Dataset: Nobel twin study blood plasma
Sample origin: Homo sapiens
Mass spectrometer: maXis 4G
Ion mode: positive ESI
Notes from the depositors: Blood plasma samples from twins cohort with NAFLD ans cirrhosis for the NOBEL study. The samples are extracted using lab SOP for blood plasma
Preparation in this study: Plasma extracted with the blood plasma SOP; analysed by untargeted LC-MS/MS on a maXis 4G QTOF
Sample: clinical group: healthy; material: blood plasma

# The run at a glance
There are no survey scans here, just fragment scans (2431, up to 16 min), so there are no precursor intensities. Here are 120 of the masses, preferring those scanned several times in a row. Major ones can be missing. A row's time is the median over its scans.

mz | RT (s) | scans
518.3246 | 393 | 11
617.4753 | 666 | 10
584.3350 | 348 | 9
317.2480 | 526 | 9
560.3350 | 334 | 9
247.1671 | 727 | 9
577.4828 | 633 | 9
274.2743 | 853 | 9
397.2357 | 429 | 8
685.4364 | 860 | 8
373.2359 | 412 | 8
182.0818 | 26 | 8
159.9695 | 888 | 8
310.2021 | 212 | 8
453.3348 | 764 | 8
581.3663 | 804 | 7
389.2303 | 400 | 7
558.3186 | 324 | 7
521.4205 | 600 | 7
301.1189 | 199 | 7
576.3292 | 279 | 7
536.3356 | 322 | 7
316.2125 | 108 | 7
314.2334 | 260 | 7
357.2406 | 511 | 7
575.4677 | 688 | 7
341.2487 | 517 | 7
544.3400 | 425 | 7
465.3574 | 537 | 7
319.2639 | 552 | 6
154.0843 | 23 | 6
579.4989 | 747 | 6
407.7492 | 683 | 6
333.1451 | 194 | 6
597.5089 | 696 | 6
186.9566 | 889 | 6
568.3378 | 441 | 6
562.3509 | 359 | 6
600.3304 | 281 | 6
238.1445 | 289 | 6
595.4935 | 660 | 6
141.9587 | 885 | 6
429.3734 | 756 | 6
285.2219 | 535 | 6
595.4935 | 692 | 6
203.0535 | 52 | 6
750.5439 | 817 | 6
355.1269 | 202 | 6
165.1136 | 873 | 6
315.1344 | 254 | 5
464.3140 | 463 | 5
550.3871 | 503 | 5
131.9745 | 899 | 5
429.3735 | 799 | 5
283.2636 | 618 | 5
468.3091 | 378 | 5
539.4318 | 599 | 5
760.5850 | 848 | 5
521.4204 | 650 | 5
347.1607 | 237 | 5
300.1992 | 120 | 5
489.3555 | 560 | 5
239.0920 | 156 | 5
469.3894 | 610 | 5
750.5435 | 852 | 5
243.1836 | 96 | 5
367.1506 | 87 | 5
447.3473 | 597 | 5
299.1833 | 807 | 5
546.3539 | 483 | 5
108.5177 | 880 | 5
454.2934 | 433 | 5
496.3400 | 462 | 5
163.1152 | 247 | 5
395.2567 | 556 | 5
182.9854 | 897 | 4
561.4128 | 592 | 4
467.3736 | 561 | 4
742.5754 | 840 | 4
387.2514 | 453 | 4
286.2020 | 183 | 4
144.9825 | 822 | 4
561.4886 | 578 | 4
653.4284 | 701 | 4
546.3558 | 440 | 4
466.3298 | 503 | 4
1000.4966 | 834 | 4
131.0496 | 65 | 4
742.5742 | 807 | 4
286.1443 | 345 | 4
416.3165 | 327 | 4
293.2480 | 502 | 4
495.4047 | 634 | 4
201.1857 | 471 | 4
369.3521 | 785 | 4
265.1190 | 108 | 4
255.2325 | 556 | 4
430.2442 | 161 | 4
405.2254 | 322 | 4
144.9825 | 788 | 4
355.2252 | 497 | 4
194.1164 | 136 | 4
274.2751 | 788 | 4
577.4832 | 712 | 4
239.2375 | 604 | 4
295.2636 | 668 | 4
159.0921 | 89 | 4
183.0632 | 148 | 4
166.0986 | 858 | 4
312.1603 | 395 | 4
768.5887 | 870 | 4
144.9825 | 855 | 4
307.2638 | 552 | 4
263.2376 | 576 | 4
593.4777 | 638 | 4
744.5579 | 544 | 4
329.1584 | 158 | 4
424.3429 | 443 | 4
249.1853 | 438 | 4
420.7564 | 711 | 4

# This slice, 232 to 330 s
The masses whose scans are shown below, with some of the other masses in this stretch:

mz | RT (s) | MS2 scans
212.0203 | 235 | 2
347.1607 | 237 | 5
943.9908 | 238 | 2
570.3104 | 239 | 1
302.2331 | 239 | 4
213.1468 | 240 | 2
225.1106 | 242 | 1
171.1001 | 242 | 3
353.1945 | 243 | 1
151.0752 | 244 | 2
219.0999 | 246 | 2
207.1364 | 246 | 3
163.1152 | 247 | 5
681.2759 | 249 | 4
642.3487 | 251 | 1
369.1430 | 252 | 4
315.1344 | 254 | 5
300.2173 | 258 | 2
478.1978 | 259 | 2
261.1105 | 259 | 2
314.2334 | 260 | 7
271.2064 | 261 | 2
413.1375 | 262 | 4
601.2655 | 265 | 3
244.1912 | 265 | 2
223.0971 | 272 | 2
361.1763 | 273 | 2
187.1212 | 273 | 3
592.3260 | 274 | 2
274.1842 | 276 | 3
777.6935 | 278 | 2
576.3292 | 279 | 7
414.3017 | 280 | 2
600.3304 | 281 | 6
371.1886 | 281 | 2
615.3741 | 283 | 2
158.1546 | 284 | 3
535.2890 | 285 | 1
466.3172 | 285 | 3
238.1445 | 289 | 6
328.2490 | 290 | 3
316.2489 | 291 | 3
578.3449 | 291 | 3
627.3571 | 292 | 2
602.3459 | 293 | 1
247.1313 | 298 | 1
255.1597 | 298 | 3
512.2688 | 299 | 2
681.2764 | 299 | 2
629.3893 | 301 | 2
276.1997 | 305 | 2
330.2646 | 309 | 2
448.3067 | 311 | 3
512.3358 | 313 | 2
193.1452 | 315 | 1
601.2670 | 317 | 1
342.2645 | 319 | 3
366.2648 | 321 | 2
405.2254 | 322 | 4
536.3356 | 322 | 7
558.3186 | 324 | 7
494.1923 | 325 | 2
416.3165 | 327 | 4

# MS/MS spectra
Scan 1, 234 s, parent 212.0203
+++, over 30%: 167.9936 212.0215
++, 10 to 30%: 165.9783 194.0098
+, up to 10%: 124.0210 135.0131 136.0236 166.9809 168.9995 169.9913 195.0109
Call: Tentatively 2-(1,3-benzothiazol-2-ylsulfanyl)ethanol, OCCSc1nc2ccccc2s1 (C9H9NOS2, [M+H]+). A better scan would help confirm this. (p = 0.56).
Ranked candidates for C9H9NOS2 [M+H]+: 2-(1,3-benzothiazol-2-ylsulfanyl)ethanol, OCCSc1nc2ccccc2s1, p=56% | none of these, p=44%
Annotated peaks: 212.0215 C9H10NOS2+ (precursor) | 194.0098 C9H8NS2+ | 167.9936 C7H6NS2+ | 165.9783 C7H4NS2+

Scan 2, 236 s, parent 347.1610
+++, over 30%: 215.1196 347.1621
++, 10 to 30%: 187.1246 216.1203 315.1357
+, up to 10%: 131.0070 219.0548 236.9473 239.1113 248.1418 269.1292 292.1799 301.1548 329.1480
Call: Ion formula probably C18H23N2O5+. A better scan would help confirm this.

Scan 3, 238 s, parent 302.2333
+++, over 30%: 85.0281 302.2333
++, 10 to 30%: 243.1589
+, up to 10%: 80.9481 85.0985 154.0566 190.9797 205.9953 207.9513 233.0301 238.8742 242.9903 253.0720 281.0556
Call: The ion is C16H32NO4+. (p = 0.98).
Annotated peaks: 302.2333 C16H32NO4+ (precursor) | 243.1589 C13H23O4+ | 85.0281 C4H5O2+

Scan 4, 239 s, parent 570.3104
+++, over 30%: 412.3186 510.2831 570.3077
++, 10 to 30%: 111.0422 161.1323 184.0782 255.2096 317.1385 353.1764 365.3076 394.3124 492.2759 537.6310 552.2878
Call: Ion formula probably C29H48NO8S+. A better scan would help confirm this.

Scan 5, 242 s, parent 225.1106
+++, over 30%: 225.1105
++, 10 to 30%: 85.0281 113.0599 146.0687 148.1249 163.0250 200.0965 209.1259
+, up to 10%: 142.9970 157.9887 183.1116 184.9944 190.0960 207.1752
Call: Ion formula probably C10H18NaO4+. This ion alone may not settle the call.

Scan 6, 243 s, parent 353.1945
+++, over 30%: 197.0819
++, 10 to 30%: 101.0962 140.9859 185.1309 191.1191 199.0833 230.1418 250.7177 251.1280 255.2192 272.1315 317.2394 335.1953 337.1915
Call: Ion formula probably C19H29O6+. A better scan would help confirm this. Much of the strong signal is not assigned to this ion.

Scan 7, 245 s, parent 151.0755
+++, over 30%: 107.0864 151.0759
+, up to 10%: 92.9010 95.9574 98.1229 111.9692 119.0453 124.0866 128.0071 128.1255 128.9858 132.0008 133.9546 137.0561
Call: Likely formula C9H10O2 ([M+H]+, ion C9H11O2+). A better scan would help confirm this. (p = 0.93).
Ranked candidates for C9H10O2 [M+H]+: 3,4-Dimethylbenzoic acid, Cc1ccc(C(=O)O)cc1C, p=9% | 3,5-dimethylbenzoic acid, Cc1cc(C)cc(C(=O)O)c1, p=5% | none of these, p=86%
Annotated peaks: 151.0759 C9H11O2+ (precursor) | 107.0864 C8H11+

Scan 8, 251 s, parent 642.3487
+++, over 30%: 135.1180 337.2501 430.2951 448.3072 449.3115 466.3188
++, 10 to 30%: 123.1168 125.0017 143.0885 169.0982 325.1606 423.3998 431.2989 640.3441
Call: Ion formula probably C32H52NO12+.

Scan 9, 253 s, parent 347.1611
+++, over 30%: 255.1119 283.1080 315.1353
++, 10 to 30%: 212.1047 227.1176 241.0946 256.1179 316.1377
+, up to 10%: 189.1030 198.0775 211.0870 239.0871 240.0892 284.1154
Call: Likely formula C18H22N2O5 ([M+H]+, ion C18H23N2O5+). (p = 0.95).
Annotated peaks: 315.1353 C17H19N2O4+ | 283.1080 C16H15N2O3+ | 255.1119 C12H17NO5+• | 241.0946 C11H15NO5+• | 227.1176 C14H15N2O+ | 212.1047 C11H16O4+• | 211.0870 C13H11N2O+ | 198.0775 C9H12NO4+ | 189.1030 C11H13N2O+

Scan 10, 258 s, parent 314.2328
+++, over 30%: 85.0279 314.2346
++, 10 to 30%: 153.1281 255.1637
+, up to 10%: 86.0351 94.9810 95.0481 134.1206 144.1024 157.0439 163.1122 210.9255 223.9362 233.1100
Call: The ion is C17H32NO4+. (p = 0.99).
Annotated peaks: 314.2346 C17H32NO4+ (precursor) | 163.1122 C11H15O+ | 153.1281 C10H17O+ | 144.1024 C7H14NO2+ | 85.0279 C4H5O2+

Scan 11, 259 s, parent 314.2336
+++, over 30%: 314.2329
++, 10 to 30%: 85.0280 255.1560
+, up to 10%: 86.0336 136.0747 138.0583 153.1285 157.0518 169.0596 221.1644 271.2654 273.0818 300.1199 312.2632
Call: The ion is C17H32NO4+. (p = 0.96).
Annotated peaks: 314.2329 C17H32NO4+ (precursor) | 153.1285 C10H17O+ | 85.0280 C4H5O2+

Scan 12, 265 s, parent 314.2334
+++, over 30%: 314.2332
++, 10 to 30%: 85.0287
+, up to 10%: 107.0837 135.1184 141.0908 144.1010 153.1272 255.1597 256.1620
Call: Level 3: CAR 10:1 | C17H31NO4 | [M+H]+.
Annotated peaks: 314.2332 C17H32NO4+ (precursor) | 255.1597 C14H23O4+ | 153.1272 C10H17O+ | 85.0287 C4H5O2+

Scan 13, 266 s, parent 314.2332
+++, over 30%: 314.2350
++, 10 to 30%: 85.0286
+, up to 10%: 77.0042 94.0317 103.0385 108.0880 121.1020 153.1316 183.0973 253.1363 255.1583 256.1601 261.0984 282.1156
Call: The ion is C17H32NO4+. (p = 0.99).
Annotated peaks: 314.2350 C17H32NO4+ (precursor) | 255.1583 C14H23O4+ | 121.1020 C9H13+ | 103.0385 C4H7O3+ | 85.0286 C4H5O2+

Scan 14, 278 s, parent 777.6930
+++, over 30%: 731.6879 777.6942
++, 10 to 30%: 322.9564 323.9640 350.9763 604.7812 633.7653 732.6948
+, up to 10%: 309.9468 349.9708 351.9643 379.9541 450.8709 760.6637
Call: The ion is C47H94NaO6+. (p = 0.92). Class: Carboxylic acids and derivatives.
Annotated peaks: 777.6942 C47H94NaO6+ (precursor) | 731.6879 C46H92NaO4+

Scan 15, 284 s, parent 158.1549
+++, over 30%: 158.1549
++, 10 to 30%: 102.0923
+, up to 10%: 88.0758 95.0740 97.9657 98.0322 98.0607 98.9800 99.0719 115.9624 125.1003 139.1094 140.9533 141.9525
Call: Ion formula probably C9H20NO+. A better scan would help confirm this.

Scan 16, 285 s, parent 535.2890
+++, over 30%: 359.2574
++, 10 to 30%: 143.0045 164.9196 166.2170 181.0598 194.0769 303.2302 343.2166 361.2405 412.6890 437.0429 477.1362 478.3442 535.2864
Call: Ion formula probably C27H44NaO9+. A better scan would help confirm this.

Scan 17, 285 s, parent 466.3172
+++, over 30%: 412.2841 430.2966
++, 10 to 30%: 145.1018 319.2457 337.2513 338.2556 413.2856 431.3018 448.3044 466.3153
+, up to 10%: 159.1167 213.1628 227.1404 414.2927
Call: Level 3: C26H43NO6 | [M+H]+ | glycocholic acid or isomer | CC(CCC(=O)NCC(=O)O)C1CCC2C3C(O)CC4CC(O)CCC4(C)C3CC(O)C12C.
Annotated peaks: 466.3153 C26H44NO6+ (precursor) | 448.3044 C26H42NO5+ | 431.3018 C26H41NO4+• | 430.2966 C26H40NO4+ | 412.2841 C26H38NO3+ | 338.2556 C16H36NO6+ | 159.1167 C12H15+

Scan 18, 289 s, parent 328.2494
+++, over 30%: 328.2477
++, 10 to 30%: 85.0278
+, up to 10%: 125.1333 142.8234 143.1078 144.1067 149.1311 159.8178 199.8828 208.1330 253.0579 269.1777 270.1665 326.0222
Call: The ion is C18H34NO4+. (p = 0.98).
Annotated peaks: 328.2477 C18H34NO4+ (precursor) | 143.1078 C8H15O2+ | 125.1333 C9H17+ | 85.0278 C4H5O2+

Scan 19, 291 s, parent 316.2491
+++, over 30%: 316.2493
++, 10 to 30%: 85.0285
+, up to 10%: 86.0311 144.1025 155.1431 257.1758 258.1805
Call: Fragments are those of a acylcarnitine. Mass fits CAR 10:0, C17H33NO4, as [M+H]+.
Annotated peaks: 316.2493 C17H34NO4+ (precursor) | 257.1758 C14H25O4+ | 155.1431 C10H19O+ | 144.1025 C7H14NO2+ | 85.0285 C4H5O2+

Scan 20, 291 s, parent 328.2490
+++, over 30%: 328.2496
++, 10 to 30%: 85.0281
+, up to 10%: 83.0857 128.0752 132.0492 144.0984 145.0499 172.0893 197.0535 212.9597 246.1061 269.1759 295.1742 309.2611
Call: The ion is C18H34NO4+. (p = 0.90).
Annotated peaks: 328.2496 C18H34NO4+ (precursor) | 269.1759 C15H25O4+ | 172.0893 C12H12O+• | 145.0499 C6H9O4+ | 85.0281 C4H5O2+ | 83.0857 C6H11+

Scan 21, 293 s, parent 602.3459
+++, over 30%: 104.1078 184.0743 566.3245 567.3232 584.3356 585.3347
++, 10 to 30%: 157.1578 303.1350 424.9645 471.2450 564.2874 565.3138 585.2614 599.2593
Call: Ion formula probably C30H53NO9P+.

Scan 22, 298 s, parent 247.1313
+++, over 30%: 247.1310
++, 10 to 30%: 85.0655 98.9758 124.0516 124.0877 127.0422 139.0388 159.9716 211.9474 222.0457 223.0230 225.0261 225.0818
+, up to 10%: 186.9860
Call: Ion formula probably C13H20NaO3+. This ion alone may not settle the call.

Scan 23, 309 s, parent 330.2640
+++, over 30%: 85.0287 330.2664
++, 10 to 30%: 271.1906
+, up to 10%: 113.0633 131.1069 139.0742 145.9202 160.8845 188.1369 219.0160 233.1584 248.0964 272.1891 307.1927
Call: The ion is C18H36NO4+. (p = 0.96). Class: Fatty Acyls.
Annotated peaks: 330.2664 C18H36NO4+ (precursor) | 271.1906 C15H27O4+ | 131.1069 C7H15O2+ | 85.0287 C4H5O2+

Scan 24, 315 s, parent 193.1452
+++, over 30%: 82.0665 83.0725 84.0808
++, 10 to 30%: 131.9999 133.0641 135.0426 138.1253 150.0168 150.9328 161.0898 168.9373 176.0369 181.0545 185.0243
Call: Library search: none. Formula: undetermined. Low-mass fragments fit 84.0808 C5H10N+.

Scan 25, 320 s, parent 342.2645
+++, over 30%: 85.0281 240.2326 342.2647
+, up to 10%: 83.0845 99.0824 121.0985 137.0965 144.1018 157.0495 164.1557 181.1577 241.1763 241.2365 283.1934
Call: [M+H]+ of CAR 12:1, C19H35NO4 (rule-based lipid annotation).
Annotated peaks: 342.2647 C19H36NO4+ (precursor) | 240.2326 C15H30NO+ | 157.0495 C7H9O4+ | 144.1018 C7H14NO2+ | 85.0281 C4H5O2+

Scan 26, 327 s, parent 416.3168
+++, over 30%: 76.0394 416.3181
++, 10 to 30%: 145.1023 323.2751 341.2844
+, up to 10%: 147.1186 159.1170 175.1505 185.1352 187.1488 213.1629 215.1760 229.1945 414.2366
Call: The ion is C26H42NO3+. (p = 1.00).
Annotated peaks: 416.3181 C26H42NO3+ (precursor) | 341.2844 C24H37O+ | 323.2751 C24H35+ | 229.1945 C17H25+ | 187.1488 C14H19+ | 159.1170 C12H15+ | 145.1023 C11H13+ | 76.0394 C2H6NO2+

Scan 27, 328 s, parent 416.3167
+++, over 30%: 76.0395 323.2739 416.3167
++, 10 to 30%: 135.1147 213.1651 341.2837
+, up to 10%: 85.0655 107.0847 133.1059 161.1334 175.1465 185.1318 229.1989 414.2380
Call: The ion is C26H42NO3+. (p = 1.00).
Annotated peaks: 416.3167 C26H42NO3+ (precursor) | 341.2837 C24H37O+ | 323.2739 C24H35+ | 213.1651 C16H21+ | 161.1334 C12H17+ | 85.0655 C5H9O+ | 76.0395 C2H6NO2+

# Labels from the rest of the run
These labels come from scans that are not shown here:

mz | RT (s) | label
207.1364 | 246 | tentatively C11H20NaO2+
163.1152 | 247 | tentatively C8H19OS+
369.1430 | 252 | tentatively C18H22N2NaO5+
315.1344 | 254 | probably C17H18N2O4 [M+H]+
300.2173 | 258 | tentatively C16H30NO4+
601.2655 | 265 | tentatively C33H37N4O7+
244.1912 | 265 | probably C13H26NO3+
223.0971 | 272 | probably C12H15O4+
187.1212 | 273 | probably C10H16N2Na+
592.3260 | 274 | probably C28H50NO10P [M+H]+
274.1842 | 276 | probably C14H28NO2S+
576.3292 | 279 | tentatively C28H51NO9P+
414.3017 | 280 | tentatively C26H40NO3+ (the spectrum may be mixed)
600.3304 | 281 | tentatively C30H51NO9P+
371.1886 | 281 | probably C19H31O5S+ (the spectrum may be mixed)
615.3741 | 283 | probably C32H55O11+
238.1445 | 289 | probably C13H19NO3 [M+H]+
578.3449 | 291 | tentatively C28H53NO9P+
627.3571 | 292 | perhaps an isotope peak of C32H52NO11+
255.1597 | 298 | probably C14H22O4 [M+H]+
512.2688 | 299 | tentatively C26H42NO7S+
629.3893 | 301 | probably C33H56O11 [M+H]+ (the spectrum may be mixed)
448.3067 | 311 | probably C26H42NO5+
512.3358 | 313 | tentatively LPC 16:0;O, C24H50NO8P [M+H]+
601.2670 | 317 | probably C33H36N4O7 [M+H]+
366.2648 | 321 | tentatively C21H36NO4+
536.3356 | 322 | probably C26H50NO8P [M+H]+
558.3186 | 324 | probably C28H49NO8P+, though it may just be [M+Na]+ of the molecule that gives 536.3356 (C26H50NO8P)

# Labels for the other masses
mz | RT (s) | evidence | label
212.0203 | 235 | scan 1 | tentatively 2-(1,3-benzothiazol-2-ylsulfanyl)ethanol, C9H9NOS2 [M+H]+, usually a lab contaminant
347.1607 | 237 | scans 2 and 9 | probably C18H22N2O5 [M+H]+
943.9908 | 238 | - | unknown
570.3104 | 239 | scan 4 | tentatively C29H48NO8S+
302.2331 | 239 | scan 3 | C16H32NO4+
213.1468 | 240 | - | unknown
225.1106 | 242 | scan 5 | tentatively C10H18NaO4+
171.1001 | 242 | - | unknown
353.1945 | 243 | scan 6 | tentatively C19H29O6+ (the spectrum may be mixed)
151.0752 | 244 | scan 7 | probably C9H10O2 [M+H]+
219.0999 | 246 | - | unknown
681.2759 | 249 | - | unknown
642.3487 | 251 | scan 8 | tentatively C32H52NO12+
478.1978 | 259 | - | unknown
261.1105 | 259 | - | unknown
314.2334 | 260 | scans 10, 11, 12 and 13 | CAR 10:1, C17H31NO4 [M+H]+
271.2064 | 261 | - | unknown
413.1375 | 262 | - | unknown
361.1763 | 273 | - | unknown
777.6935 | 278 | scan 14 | C47H94NaO6+
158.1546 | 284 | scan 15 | tentatively C9H20NO+
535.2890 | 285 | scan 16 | tentatively C27H44NaO9+
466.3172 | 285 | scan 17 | tentatively glycocholic acid or an isomer, C26H43NO6 [M+H]+
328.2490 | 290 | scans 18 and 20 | C18H34NO4+
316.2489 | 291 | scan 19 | CAR 10:0, C17H33NO4 [M+H]+
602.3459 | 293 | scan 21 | tentatively C30H53NO9P+
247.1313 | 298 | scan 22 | tentatively C13H20NaO3+
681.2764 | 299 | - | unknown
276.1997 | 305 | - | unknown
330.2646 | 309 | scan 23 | C18H36NO4+
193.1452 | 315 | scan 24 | unknown
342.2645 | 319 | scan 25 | CAR 12:1, C19H35NO4 [M+H]+
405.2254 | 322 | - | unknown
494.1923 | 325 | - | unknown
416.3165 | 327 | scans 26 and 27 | C26H42NO3+